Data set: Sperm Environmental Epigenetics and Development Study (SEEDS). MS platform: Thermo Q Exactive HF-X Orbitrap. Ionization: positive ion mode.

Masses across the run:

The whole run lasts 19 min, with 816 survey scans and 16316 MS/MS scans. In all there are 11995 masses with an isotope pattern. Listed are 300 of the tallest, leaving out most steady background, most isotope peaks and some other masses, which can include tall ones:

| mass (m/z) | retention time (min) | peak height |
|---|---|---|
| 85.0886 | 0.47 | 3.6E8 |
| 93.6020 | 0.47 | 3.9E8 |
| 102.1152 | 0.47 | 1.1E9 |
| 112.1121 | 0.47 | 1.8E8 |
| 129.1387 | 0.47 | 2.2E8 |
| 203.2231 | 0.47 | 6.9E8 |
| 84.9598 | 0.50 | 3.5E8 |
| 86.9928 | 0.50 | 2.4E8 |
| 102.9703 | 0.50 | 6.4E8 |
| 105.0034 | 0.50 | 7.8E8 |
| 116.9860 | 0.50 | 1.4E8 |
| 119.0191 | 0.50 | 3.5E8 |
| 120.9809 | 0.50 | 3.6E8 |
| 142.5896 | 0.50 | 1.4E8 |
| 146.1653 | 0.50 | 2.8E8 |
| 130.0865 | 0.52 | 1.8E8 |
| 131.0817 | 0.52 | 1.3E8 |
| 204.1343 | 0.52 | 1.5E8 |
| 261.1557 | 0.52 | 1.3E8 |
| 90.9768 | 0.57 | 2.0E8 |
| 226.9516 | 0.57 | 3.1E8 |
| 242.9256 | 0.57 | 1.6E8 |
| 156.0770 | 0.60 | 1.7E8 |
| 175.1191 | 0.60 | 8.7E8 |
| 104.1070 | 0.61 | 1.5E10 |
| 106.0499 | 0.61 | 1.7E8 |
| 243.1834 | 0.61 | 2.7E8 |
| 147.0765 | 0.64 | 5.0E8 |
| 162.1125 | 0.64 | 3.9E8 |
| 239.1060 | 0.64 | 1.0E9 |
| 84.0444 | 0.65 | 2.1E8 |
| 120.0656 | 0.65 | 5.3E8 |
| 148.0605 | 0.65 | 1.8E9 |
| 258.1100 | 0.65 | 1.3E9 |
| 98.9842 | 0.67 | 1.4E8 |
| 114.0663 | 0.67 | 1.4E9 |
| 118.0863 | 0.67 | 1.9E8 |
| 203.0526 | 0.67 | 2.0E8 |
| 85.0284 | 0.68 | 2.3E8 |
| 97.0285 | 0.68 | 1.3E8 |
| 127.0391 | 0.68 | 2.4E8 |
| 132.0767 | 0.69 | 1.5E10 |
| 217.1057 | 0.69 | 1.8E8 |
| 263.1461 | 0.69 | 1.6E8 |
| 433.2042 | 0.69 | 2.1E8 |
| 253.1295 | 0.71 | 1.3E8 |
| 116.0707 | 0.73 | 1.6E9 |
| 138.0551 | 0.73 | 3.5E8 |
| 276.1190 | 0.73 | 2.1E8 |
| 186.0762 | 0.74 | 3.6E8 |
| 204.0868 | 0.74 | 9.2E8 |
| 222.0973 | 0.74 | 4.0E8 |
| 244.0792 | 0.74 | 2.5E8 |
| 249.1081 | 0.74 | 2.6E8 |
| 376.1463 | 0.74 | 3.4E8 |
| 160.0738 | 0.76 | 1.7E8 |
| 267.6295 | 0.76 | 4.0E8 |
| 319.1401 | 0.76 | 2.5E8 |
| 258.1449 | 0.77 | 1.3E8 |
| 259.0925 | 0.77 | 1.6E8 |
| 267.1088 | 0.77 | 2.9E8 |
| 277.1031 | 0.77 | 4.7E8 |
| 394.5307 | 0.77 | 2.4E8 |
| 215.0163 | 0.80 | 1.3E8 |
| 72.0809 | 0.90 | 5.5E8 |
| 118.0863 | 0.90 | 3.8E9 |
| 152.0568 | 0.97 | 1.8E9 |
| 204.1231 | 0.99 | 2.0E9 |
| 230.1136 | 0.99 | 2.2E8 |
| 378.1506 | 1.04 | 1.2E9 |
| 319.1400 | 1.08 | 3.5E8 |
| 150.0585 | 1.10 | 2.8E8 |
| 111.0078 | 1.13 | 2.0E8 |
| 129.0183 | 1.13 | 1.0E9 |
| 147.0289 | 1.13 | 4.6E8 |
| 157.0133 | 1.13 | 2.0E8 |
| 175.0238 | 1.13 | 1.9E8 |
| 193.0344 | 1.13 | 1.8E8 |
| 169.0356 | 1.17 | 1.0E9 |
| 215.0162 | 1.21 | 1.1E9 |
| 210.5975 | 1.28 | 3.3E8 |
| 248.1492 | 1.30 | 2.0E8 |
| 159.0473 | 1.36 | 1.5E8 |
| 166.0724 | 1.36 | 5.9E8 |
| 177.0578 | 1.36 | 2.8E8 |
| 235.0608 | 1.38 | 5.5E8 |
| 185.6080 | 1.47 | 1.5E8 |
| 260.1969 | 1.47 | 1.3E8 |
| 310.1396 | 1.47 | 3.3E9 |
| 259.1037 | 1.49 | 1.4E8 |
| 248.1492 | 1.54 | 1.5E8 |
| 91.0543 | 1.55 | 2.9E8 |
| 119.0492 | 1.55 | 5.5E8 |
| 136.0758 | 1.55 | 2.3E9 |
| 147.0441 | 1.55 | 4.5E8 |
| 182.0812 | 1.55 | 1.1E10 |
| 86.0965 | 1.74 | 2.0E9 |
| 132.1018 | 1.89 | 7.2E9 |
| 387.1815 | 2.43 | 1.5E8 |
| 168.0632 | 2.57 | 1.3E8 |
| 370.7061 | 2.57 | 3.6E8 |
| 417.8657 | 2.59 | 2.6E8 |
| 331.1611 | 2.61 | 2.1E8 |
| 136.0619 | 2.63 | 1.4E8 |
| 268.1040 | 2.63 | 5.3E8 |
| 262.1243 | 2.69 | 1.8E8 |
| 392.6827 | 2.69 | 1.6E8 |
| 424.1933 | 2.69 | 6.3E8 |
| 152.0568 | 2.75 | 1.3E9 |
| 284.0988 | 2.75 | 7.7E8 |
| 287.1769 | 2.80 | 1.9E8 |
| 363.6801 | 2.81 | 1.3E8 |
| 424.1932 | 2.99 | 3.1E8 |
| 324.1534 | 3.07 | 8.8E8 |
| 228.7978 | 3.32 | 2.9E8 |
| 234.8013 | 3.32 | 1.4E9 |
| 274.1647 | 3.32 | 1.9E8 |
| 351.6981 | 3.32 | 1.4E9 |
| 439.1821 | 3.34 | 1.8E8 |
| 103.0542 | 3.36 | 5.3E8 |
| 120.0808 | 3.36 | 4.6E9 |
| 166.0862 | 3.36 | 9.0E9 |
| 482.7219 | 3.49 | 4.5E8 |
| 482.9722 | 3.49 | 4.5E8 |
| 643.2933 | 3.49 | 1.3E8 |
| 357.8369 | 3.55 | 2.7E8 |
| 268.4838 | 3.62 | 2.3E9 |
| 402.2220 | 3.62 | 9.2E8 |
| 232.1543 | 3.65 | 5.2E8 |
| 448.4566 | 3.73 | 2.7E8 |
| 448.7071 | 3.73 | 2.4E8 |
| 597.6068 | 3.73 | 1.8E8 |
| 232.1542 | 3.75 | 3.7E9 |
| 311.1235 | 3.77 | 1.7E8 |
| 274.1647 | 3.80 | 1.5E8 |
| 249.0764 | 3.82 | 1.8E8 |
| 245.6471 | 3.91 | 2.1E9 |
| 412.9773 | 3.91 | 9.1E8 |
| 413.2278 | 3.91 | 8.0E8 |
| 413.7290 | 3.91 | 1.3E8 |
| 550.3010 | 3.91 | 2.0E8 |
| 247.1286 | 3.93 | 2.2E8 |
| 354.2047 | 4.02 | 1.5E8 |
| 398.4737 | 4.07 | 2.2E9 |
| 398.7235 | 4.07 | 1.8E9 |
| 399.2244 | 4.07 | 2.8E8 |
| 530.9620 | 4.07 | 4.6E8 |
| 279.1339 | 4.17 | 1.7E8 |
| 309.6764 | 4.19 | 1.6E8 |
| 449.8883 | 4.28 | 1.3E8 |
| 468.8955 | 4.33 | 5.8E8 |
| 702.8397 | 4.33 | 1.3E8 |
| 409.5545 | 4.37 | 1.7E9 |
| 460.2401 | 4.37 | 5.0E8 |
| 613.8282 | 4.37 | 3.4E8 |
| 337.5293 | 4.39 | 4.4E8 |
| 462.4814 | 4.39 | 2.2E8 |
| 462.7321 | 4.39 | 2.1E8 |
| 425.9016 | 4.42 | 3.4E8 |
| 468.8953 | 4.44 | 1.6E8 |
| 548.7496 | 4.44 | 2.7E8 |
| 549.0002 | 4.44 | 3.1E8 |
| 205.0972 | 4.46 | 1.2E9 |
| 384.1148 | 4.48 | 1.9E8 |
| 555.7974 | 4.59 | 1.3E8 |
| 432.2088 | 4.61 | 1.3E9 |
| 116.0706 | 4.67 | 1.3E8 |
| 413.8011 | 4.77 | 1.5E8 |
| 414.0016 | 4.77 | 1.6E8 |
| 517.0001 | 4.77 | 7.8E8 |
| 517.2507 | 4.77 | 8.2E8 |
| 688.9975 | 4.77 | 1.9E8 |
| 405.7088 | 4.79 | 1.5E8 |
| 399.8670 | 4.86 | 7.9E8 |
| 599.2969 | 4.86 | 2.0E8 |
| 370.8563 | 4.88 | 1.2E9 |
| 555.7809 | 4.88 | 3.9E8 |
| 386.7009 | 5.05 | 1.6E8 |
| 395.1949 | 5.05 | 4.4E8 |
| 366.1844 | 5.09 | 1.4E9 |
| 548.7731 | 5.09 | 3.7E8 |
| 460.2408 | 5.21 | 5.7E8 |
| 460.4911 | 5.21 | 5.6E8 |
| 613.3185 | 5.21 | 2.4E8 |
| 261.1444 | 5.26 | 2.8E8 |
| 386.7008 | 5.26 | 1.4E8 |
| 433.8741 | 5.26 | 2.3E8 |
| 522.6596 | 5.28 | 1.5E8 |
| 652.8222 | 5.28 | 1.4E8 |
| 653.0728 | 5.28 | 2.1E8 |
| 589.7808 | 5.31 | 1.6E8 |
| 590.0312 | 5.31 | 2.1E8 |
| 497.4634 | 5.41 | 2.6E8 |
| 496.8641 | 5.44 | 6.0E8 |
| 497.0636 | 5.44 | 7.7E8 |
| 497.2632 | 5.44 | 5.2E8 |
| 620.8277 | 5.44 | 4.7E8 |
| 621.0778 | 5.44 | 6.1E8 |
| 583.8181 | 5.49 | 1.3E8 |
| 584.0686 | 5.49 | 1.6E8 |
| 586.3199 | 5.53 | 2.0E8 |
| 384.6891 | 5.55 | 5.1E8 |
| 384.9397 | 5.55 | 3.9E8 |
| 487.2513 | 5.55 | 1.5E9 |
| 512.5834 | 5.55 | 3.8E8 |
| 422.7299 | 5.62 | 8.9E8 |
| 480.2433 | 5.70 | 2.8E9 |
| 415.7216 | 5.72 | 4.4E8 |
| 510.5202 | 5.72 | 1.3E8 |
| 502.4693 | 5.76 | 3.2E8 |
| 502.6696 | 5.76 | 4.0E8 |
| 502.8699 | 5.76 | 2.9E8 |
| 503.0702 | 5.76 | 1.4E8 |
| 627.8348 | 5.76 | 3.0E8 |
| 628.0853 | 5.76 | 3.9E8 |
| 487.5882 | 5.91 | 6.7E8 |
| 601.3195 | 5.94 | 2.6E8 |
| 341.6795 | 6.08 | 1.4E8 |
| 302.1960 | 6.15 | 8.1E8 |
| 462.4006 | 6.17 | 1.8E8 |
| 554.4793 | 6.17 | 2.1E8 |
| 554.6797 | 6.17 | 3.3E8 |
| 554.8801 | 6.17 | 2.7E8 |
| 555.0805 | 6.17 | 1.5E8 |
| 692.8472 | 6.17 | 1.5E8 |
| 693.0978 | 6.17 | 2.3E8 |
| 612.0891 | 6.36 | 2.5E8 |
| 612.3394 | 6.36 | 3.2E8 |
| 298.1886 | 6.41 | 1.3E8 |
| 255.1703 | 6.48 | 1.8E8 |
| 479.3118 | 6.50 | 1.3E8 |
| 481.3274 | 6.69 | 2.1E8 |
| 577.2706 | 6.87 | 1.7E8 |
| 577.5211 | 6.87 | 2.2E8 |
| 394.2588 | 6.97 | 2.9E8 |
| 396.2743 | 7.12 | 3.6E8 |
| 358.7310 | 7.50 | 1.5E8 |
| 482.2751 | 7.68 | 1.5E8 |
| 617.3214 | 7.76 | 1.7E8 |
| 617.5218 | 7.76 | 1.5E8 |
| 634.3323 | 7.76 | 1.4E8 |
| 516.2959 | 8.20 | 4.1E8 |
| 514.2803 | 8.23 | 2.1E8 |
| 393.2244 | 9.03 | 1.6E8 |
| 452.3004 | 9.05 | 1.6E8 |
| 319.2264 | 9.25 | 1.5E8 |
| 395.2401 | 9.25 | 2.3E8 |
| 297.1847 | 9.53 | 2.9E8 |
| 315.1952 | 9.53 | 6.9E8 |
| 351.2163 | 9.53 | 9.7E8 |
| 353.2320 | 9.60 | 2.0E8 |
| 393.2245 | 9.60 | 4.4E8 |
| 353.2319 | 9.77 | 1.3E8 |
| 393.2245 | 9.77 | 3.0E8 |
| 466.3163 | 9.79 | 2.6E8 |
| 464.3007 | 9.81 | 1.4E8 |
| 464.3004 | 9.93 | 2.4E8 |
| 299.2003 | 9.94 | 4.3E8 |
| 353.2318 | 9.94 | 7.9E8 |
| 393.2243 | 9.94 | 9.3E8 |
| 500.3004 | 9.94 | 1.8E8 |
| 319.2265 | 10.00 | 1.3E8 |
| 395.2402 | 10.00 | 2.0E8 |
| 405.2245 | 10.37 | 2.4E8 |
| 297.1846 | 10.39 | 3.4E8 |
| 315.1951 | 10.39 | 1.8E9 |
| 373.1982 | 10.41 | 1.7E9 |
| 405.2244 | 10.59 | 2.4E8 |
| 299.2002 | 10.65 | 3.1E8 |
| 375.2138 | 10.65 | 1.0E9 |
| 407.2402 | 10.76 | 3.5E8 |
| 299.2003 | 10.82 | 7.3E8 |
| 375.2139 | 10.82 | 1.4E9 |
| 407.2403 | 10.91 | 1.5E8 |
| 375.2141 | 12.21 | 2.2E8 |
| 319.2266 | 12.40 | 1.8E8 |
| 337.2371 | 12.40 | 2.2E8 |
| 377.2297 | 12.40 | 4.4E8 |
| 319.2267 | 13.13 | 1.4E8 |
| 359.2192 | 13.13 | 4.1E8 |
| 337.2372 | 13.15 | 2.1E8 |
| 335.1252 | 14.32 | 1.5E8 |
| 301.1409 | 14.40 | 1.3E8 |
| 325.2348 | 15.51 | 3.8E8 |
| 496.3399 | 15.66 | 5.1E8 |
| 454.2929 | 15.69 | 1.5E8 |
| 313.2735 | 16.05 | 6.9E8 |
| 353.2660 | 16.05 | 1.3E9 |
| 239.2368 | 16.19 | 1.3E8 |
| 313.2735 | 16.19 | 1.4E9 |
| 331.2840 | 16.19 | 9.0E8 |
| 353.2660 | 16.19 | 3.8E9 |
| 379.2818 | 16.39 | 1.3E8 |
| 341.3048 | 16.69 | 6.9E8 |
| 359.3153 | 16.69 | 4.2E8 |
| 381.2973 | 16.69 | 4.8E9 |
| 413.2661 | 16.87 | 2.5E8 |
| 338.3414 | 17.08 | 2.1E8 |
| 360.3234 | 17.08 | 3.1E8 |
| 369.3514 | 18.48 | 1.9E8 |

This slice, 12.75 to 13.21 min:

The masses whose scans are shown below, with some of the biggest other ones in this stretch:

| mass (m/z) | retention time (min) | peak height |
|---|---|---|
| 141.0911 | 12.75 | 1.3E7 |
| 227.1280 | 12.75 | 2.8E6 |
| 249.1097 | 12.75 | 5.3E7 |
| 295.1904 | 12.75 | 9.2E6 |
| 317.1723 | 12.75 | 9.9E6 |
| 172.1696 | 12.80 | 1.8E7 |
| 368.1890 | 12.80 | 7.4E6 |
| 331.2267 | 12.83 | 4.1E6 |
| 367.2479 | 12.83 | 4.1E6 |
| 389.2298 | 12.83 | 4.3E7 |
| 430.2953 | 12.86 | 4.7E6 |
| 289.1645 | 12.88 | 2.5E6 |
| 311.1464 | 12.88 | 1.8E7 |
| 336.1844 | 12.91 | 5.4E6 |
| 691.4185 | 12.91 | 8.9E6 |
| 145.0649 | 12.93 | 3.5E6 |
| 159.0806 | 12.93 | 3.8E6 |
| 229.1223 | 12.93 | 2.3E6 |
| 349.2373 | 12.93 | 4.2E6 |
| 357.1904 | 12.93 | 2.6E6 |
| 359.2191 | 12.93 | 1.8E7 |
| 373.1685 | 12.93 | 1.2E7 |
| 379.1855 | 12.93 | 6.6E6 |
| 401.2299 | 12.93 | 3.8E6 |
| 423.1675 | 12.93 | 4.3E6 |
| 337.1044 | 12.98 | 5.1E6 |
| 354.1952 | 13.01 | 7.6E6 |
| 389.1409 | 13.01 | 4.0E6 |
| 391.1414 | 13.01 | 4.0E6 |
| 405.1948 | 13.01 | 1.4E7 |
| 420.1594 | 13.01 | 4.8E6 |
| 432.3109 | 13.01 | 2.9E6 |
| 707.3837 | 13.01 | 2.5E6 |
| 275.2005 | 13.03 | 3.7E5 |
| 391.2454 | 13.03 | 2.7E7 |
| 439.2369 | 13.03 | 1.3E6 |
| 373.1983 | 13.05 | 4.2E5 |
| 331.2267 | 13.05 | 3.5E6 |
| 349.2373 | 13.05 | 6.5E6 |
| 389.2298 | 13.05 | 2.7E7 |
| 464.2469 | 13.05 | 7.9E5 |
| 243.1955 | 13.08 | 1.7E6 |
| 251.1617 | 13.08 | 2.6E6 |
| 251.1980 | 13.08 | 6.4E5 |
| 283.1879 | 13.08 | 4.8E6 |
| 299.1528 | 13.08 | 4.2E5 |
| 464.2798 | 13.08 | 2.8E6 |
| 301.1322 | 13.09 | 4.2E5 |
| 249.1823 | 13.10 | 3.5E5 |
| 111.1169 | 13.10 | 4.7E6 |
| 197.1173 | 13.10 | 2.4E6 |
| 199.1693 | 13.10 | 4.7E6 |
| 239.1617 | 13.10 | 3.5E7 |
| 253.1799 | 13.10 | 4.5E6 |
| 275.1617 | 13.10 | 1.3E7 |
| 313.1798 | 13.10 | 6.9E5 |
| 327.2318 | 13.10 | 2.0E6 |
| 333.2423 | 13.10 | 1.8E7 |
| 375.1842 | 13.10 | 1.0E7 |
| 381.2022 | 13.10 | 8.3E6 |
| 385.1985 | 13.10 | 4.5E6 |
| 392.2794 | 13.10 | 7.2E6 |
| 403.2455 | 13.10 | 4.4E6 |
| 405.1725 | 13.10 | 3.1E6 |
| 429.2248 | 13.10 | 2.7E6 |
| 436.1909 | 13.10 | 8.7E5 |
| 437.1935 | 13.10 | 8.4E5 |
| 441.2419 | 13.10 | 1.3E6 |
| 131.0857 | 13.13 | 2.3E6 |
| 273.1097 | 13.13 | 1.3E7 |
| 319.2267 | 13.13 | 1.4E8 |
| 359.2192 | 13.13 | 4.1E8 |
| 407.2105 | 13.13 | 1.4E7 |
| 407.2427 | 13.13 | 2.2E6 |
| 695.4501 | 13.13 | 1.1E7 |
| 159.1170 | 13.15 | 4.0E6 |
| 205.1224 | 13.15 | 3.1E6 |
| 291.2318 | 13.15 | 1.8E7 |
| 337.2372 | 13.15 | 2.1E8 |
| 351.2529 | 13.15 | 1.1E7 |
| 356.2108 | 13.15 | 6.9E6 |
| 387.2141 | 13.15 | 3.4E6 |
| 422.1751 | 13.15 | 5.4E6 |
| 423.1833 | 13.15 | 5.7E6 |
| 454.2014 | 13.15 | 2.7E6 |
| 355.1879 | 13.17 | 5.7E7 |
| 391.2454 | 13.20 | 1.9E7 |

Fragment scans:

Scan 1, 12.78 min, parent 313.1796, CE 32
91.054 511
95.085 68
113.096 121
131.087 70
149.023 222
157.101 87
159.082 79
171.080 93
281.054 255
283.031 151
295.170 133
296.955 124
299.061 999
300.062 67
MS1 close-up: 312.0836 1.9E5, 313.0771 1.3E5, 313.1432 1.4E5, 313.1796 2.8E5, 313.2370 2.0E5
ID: By mass alone: 157.101 C12H13+, 113.096 C7H13O+, 91.054 C7H7+. The spectrum may be mixed.

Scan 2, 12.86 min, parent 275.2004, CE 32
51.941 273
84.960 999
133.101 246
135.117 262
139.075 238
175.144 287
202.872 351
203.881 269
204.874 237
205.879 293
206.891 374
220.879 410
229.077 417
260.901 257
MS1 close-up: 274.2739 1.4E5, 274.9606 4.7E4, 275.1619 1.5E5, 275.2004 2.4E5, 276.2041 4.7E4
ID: Ion formula C18H27O2+; adduct and structure open. A better scan would help confirm this.

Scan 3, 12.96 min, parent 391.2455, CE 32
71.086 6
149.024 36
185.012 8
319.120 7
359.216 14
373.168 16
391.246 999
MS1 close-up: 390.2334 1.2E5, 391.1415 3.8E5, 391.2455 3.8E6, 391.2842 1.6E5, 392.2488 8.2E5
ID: Ion formula probably C21H36NaO5+. Another ion of the same compound would help confirm this.

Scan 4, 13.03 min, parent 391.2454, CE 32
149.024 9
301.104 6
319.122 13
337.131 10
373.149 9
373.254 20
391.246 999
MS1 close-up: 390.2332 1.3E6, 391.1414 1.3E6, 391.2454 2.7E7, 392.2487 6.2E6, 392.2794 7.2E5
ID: Ion formula probably C21H36NaO5+. Another ion of the same compound would help confirm this.

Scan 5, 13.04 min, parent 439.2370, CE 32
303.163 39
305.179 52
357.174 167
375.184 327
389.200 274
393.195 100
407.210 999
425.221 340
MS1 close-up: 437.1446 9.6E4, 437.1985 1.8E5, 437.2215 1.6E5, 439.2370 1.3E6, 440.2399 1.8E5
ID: Ranked ion formulas (unconfirmed): C21H35N4O4S+, score 0.16. Losses from the precursor: CH4O to 407.210.

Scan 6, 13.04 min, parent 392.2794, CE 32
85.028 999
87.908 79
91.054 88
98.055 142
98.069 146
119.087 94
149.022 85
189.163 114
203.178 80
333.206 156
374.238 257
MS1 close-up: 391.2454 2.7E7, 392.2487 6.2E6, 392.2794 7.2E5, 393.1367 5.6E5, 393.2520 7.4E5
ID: Ion formula probably C23H38NO4+. The spectrum may be mixed.
Peak formulas, by exact mass: 333.206 C20H29O4+ loss of C3H9N | 189.163 C14H21+ | 119.087 C9H11+ | 91.054 C7H7+ | 85.028 C4H5O2+

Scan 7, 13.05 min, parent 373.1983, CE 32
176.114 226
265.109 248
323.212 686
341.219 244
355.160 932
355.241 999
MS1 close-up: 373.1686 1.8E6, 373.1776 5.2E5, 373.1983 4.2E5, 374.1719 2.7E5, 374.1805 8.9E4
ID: Ion formula probably C20H30NaO5+. Another ion of the same compound would help confirm this. The spectrum may be mixed.

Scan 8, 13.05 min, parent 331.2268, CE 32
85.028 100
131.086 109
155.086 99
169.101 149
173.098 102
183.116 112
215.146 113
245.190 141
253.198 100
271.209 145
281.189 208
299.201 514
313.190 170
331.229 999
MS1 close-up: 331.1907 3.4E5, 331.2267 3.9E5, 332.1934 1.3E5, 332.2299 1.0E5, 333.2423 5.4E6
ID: Losses from the precursor: CH4O to 299.201. By mass alone: 169.101 C13H13+, 155.086 C12H11+, 131.086 C10H11+, 85.028 C4H5O2+. The spectrum may be mixed.

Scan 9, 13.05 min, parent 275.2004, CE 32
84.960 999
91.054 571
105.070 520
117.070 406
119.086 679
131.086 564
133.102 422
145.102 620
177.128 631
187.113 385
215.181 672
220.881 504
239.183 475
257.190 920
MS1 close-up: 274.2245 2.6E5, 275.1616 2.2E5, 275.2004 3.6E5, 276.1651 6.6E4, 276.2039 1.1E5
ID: Ion formula C18H27O2+; adduct and structure open.
Peak formulas, by exact mass: 257.190 C18H25O+ loss of H2O | 187.113 C13H15O+ loss of C5H12O | 177.128 C12H17O+ loss of C6H10O | 145.102 C11H13+ | 133.102 C10H13+ | 131.086 C10H11+ | 119.086 C9H11+ | 117.070 C9H9+ | 105.070 C8H9+ | 91.054 C7H7+

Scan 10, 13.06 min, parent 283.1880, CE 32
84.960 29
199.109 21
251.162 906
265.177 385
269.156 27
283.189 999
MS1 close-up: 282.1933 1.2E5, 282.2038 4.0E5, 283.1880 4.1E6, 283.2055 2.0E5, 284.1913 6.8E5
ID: Likely formula C14H28O4 ([M+Na]+, ion C14H28NaO4+).
Peak formulas, by exact mass: 283.189 C14H28NaO4+ (precursor) | 265.177 C14H26NaO3+ loss of H2O | 251.162 C13H24NaO3+ loss of CH4O

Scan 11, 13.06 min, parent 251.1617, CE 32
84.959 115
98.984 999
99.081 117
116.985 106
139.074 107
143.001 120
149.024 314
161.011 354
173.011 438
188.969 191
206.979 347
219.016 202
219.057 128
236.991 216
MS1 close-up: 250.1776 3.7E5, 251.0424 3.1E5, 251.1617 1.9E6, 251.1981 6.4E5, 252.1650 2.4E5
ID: Comes out with scan 10, whose fragments include this mass, so it may be a piece formed before the scan. Without that clue: By mass alone: 99.081 C6H11O+.

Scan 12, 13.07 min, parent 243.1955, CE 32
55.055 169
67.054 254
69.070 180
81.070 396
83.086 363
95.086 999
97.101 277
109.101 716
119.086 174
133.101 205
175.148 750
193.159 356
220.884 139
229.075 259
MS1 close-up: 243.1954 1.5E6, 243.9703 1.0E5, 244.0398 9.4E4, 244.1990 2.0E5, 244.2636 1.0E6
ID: Ion formula C14H27O3+; adduct and structure open.
Peak formulas, by exact mass: 193.159 C13H21O+ | 175.148 C13H19+ | 133.101 C10H13+ | 119.086 C9H11+ | 109.101 C8H13+ | 97.101 C7H13+ | 95.086 C7H11+ | 83.086 C6H11+ | 81.070 C6H9+ | 69.070 C5H9+ | 67.054 C5H7+ | 55.055 C4H7+

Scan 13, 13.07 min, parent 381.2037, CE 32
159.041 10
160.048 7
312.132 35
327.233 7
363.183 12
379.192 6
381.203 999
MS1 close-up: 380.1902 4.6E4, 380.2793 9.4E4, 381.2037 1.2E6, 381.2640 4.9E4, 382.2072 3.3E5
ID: Ion formula probably C22H30NaO4+.

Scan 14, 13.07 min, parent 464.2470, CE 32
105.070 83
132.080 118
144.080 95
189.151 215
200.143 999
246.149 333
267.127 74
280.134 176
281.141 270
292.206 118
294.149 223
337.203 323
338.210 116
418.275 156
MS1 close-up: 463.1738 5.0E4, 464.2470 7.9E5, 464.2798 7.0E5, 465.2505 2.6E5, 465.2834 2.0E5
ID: Ranked ion formulas (unconfirmed): C25H38NO5S+, score 0.33. By mass alone: 144.080 C10H10N+, 105.070 C8H9+.

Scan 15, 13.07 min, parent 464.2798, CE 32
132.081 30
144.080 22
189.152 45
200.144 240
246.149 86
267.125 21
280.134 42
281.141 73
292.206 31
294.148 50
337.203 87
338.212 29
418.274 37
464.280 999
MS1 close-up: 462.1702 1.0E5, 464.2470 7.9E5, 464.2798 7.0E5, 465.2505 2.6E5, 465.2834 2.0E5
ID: Likely formula C29H37NO4 ([M+H]+, ion C29H38NO4+). The spectrum may be mixed.
Peak formulas, by exact mass: 464.280 C29H38NO4+ (precursor) | 418.274 C28H36NO2+ loss of CH2O2 | 338.212 C22H28NO2+ | 337.203 C22H27NO2+• | 294.148 C19H20NO2+ | 292.206 C21H26N+ | 281.141 C18H19NO2+• | 280.134 C18H18NO2+ | 246.149 C15H20NO2+ | 200.144 C14H18N+ | 189.152 C13H19N+• | 144.080 C10H10N+ | 132.081 C9H10N+

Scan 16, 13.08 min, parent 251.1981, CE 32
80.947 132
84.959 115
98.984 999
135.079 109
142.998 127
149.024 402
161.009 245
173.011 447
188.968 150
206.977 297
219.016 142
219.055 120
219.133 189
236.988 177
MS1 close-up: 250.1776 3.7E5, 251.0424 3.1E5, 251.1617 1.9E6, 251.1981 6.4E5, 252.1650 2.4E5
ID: Unassigned. The spectrum may be mixed.

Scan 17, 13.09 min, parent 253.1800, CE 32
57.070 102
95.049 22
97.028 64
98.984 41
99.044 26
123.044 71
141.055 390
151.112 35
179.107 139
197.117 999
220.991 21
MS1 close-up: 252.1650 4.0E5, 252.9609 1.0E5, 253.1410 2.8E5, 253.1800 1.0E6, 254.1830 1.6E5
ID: Likely formula C15H24O3 ([M+H]+, ion C15H25O3+).
Ranked candidates for C15H24O3 [M+H]+: 5,7-ditert-butyl-8-oxabicyclo[3.2.1]octane-3,6-dione, CC(C)(C)C1C(=O)C2(C(C)(C)C)CC(=O)CC1O2 9% | CC(C)(C)CC(=O)C=CC=CC(=O)OC(C)(C)C (in silico) 4% | not listed 87%
Peak formulas, by exact mass: 197.117 C11H17O3+ loss of C4H8 | 179.107 C11H15O2+ loss of C4H10O | 141.055 C7H9O3+ | 123.044 C7H7O2+ | 97.028 C5H5O2+ | 57.070 C4H9+

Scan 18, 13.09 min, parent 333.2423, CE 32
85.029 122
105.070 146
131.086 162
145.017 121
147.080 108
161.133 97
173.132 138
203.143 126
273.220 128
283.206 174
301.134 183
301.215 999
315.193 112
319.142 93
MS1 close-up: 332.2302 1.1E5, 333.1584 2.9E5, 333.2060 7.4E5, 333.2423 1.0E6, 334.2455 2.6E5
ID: Ion formula C21H33O3+; adduct and structure open. The spectrum may be mixed.

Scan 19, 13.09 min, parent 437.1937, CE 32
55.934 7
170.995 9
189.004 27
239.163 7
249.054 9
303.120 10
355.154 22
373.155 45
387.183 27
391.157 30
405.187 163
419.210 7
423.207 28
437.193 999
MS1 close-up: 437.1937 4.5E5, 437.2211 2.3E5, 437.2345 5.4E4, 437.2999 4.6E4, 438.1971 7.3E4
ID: Ion formula probably C24H30NaO6+. Another ion of the same compound would help confirm this.

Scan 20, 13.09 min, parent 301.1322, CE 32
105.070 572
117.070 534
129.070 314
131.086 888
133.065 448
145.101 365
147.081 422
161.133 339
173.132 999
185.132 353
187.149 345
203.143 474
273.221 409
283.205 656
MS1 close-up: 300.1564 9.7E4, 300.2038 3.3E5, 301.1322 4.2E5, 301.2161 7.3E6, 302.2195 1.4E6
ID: By mass alone: 161.133 C12H17+, 145.101 C11H13+, 131.086 C10H11+, 129.070 C10H9+, 117.070 C9H9+, 105.070 C8H9+. The spectrum may be mixed.

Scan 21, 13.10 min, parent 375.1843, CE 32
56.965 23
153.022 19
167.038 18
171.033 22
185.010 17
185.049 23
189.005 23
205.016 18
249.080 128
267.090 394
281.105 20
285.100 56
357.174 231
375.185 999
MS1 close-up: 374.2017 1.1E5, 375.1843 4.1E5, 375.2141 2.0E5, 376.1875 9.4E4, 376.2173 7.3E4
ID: Likely metal adduct ion.

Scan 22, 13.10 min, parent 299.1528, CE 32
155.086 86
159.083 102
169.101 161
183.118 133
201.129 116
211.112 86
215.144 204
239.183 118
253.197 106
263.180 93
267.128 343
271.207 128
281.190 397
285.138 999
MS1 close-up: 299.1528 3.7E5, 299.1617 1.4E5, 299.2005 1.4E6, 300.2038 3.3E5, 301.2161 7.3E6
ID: Losses from the precursor: CH4O to 267.128. By mass alone: 169.101 C13H13+, 155.086 C12H11+. The spectrum may be mixed.

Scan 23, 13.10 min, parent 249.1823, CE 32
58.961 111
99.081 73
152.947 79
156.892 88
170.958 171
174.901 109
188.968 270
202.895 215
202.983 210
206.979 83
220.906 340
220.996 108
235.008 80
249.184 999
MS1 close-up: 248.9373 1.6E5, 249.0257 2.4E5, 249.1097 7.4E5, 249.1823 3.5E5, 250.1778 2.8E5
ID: Likely inorganic or metal-containing ion. The spectrum may be mixed.

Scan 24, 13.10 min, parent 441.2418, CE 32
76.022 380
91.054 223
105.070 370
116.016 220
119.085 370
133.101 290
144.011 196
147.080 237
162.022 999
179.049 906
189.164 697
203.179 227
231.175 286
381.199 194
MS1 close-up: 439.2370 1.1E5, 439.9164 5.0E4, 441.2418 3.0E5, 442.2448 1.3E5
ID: Ranked ion formulas (unconfirmed): C22H37N2O5S+, score 0.64. If C22H37N2O5S+: fragment formulas: 231.175 C16H23O+, 203.179 C15H23+, 189.164 C14H21+, 162.022 C5H8NO3S+, 147.080 C10H11O+, 144.011 C5H6NO2S+, 133.101 C10H13+, 119.085 C9H11+, 116.016 C4H6NOS+, 105.070 C8H9+, 91.054 C7H7+, 76.022 C2H6NS+.

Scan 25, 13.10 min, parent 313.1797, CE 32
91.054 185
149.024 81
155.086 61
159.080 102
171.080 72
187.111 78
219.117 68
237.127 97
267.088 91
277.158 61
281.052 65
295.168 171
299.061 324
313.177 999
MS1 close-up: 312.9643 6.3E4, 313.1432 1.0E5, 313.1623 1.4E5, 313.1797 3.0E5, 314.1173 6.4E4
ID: By mass alone: 91.054 C7H7+. The spectrum may be mixed.

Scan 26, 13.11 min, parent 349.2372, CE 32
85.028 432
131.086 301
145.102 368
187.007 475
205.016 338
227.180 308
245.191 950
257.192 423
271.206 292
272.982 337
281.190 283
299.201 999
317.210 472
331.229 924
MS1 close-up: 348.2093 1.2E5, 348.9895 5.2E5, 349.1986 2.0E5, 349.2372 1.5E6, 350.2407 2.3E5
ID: Tentatively Prostaglandin E2 methyl ester, CCCCCC(O)C=CC1C(O)CC(=O)C1CC=CCCCC(=O)OC or a related isomer (C21H34O5, [M+H-H2O]+).
Ranked candidates for C21H34O5 [M+H-H2O]+: Prostaglandin E2 methyl ester, CCCCCC(O)C=CC1C(O)CC(=O)C1CC=CCCCC(=O)OC 34% | CCCCCC(O)C=CC1C(O)CC2OC(=CCCCC(=O)OC)CC21 4% | not listed 62%
Peak formulas, by exact mass: 299.201 C20H27O2+ | 281.190 C20H25O+ | 271.206 C19H27O+ loss of C2H6O3 | 245.191 C17H25O+ | 227.180 C17H23+ | 145.102 C11H13+ | 131.086 C10H11+ | 85.028 C4H5O2+

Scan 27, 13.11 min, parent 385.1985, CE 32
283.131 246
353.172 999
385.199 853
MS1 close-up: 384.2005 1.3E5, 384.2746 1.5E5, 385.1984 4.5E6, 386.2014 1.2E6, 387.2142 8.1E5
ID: Ion formula probably C21H30NaO5+.
Ranked candidates for C21H30O5 [M+Na]+: Eurotiumide G, CCCCCC1OC(OC)c2c3c(cc(O)c2C1OC)C=CC(C)(C)O3 15% | not listed 85%
Peak formulas, by exact mass: 385.199 C21H30NaO5+ (precursor) | 353.172 C20H26NaO4+ loss of CH4O | 283.131 C16H20NaO3+

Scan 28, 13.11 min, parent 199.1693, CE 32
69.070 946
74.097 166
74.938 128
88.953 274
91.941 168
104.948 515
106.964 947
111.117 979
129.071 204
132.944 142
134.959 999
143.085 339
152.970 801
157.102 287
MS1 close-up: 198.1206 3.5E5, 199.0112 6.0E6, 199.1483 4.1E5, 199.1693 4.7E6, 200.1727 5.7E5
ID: Ion formula C12H23O2+; adduct and structure open. Some main peaks are unassigned, so the spectrum may be mixed. The spectrum may be mixed.

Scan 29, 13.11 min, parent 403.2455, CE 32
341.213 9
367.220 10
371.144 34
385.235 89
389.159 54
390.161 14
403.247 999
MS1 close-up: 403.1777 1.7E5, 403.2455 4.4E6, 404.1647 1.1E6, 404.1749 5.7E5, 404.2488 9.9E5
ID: [M+Na]+ of C22H36O5; best candidate, uncertain: Limaprost, CCCCC(C)CC(O)C=CC1C(O)CC(=O)C1CCCCC=CC(=O)O.

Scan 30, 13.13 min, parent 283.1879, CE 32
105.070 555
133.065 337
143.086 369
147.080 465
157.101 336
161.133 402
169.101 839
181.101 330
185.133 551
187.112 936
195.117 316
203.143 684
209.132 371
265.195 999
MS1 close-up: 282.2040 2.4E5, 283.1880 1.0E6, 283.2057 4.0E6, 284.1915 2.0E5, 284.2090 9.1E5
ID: Ion formula probably C14H28NaO4+. A better scan would help confirm this. The spectrum may be mixed.

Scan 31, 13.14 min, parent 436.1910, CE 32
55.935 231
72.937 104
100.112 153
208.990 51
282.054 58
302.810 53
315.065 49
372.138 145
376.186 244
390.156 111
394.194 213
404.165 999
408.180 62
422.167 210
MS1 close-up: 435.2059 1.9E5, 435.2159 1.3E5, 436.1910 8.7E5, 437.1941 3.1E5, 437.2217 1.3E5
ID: Ranked ion formulas (unconfirmed): C29H26NO3+, score 0.62. Top candidate: [M+H]+ of C29H25NO3. If C29H26NO3+: assigned product ions: 404.165 C28H22NO2+, 372.138 C27H18NO+, 100.112 C6H14N+. Losses from the precursor: CH4O to 404.165.

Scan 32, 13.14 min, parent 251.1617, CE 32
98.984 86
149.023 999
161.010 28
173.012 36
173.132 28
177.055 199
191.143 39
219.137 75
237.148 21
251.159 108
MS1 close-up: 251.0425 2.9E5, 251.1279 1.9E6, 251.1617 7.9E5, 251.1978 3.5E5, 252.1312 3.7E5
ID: Comes out with scan 10, which has this ion among its fragments, so it may be a piece formed before the scan. From this scan alone: Ion formula probably C13H24NaO3+. Another ion of the same compound would help confirm this. Some main peaks are unassigned, so the spectrum may be mixed. The spectrum may be mixed.

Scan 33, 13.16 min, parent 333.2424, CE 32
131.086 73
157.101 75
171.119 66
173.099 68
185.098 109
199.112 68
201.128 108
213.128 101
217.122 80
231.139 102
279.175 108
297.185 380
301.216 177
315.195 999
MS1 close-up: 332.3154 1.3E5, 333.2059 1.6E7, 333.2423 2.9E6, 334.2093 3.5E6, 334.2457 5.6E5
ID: Ion formula C21H33O3+; adduct and structure open. A better scan would help confirm this. Some main peaks are unassigned, so the spectrum may be mixed. The spectrum may be mixed.

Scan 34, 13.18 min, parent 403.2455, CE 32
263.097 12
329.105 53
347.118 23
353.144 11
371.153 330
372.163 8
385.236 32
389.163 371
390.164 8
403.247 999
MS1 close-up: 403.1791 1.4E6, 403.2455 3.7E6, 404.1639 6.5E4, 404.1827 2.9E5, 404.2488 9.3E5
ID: Ion formula probably C22H36NaO5+.

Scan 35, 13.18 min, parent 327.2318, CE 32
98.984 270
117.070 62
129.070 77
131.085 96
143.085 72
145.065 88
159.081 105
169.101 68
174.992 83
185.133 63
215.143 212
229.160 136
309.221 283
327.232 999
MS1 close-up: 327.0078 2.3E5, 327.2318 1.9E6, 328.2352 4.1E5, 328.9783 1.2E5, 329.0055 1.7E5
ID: Ion formula C22H31O2+; adduct and structure open.
Ranked candidates for C22H32O3 [M+H-H2O]+: 1a,1b-dihomo-15-deoxy-delta-12,14-pgj2, CCCCCC=CC=C1C(=O)C=CC1CC=CCCCCCC(=O)O 11% | CCCCCC=CC=C1C=CC(=O)C1CC=CCCCCCC(=O)O (in silico) 3% | not listed 86%
Peak formulas, by exact mass: 327.232 C22H31O2+ (precursor) | 309.221 C22H29O+ loss of H2O | 229.160 C16H21O+ loss of C6H10O | 215.143 C15H19O+ | 185.133 C14H17+ | 169.101 C13H13+ | 159.081 C11H11O+ | 145.065 C10H9O+ | 143.085 C11H11+ | 131.085 C10H11+ | 129.070 C10H9+ | 117.070 C9H9+

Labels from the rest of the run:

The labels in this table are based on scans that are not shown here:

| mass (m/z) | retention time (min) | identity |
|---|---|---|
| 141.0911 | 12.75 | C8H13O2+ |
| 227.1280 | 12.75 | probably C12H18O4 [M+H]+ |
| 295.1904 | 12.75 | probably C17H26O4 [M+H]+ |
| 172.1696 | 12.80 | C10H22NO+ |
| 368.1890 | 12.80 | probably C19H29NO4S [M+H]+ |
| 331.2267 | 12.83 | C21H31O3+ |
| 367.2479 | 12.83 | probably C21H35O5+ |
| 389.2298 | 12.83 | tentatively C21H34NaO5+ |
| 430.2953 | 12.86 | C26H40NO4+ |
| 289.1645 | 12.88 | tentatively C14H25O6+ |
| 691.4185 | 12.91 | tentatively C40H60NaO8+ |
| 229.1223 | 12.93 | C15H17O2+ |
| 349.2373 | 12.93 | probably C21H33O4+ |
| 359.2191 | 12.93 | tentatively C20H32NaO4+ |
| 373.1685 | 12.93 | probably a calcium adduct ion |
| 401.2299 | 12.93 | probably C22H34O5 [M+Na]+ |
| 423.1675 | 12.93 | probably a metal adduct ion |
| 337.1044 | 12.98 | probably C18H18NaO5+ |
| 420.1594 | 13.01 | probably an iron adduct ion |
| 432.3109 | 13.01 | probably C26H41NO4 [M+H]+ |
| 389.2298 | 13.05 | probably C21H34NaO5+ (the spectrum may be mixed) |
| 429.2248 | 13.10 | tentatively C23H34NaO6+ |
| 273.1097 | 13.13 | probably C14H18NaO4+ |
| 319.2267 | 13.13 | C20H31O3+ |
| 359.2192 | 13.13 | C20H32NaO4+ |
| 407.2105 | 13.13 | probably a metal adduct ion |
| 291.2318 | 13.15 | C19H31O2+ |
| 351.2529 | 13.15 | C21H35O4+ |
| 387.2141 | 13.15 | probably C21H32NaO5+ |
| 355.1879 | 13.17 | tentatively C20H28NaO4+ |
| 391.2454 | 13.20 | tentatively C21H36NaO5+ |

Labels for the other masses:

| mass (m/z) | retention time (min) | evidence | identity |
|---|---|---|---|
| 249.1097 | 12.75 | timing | probably [M+Na]+ of the molecule that gives 227.1280 (C12H18O4) |
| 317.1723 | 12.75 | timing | probably [M+Na]+ of the molecule that gives 295.1904 (C17H26O4) |
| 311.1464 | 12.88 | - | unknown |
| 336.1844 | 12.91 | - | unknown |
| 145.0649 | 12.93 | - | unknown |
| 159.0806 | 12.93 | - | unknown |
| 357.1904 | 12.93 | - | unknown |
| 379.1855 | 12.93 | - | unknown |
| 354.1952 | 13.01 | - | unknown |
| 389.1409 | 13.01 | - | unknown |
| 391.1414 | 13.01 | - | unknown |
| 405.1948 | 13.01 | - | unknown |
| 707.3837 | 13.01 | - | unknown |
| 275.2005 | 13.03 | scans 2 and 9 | probably C18H27O2+ |
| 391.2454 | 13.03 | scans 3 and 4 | tentatively C21H36NaO5+ |
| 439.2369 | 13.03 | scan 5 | unknown |
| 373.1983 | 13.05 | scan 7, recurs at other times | tentatively C20H30NaO5+ (the spectrum may be mixed) (perhaps background, or a peak's tail) |
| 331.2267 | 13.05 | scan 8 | unknown |
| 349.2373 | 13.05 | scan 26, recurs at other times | tentatively Prostaglandin E2 methyl ester or an isomer, C21H34O5 [M+H-H2O]+ (perhaps background, or a peak's tail) |
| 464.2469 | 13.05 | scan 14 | unknown |
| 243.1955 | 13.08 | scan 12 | C14H27O3+ |
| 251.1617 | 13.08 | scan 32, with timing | C13H24NaO3+, probably an in-source fragment of the molecule that gives 283.1879 (C14H28O4) |
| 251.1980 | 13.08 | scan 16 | unknown |
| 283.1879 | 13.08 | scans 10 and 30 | probably C14H28O4 [M+Na]+ |
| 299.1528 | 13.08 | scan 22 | unknown |
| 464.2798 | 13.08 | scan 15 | probably C29H37NO4 [M+H]+ (the spectrum may be mixed) |
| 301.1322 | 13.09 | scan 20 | unknown |
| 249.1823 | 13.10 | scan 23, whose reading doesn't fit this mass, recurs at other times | unknown (perhaps background, or a peak's tail) |
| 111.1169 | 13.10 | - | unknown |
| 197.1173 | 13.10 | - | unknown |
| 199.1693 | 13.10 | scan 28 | probably C12H23O2+ (the spectrum may be mixed) |
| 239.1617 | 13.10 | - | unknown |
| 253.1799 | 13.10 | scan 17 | probably C15H24O3 [M+H]+ |
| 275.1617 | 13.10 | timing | probably [M+Na]+ of the molecule that gives 253.1799 (C15H24O3) |
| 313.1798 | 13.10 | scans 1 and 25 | unknown |
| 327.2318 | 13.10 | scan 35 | C22H31O2+ |
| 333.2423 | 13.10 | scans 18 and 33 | probably C21H33O3+ (the spectrum may be mixed) |
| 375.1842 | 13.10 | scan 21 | probably a metal adduct ion |
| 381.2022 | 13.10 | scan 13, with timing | tentatively C22H30NaO4+, though it may just be [M+2Na-H]+ of the molecule that gives 359.2192 (C20H32O4) |
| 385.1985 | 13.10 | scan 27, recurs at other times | tentatively C21H30NaO5+ (perhaps background, or a peak's tail) |
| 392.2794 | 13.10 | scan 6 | tentatively C23H38NO4+ (the spectrum may be mixed) |
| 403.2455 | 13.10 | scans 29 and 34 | tentatively Limaprost, C22H36O5 [M+Na]+ |
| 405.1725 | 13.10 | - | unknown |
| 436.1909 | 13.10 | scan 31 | unknown |
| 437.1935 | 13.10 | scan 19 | tentatively C24H30NaO6+ |
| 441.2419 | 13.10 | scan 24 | unknown |
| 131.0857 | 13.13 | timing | probably an in-source fragment of the molecule that gives 327.2318 (C22H31O2+) |
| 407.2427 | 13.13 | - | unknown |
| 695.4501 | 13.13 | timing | probably [2M+Na]+ of the molecule that gives 359.2192 (C20H32O4) |
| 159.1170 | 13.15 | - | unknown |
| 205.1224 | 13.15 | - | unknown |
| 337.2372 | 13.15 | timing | probably [M+H]+ of the molecule that gives 359.2192 (C20H32O4) |
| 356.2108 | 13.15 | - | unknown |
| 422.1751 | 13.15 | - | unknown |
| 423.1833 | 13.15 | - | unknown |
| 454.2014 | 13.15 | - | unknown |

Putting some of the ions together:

- At 12.75 min, 2 masses probably come from one molecule, C17H26O4: 295.1904 [M+H]+ and 317.1723 [M+Na]+.
- At 12.75 min, 2 masses probably come from one molecule, C12H18O4: 227.1280 [M+H]+ and 249.1097 [M+Na]+.
- At 13.08 min, 2 masses probably come from one molecule, C14H28O4: 283.1879 [M+Na]+ and 251.1617 fragment.
- At 13.10 min, 2 masses probably come from one molecule, C15H24O3: 253.1799 [M+H]+ and 275.1617 [M+Na]+.
- At 13.13 min, 3 masses probably come from one molecule, C20H32O4: 359.2192 [M+Na]+, 337.2372 [M+H]+ and 695.4501 [2M+Na]+.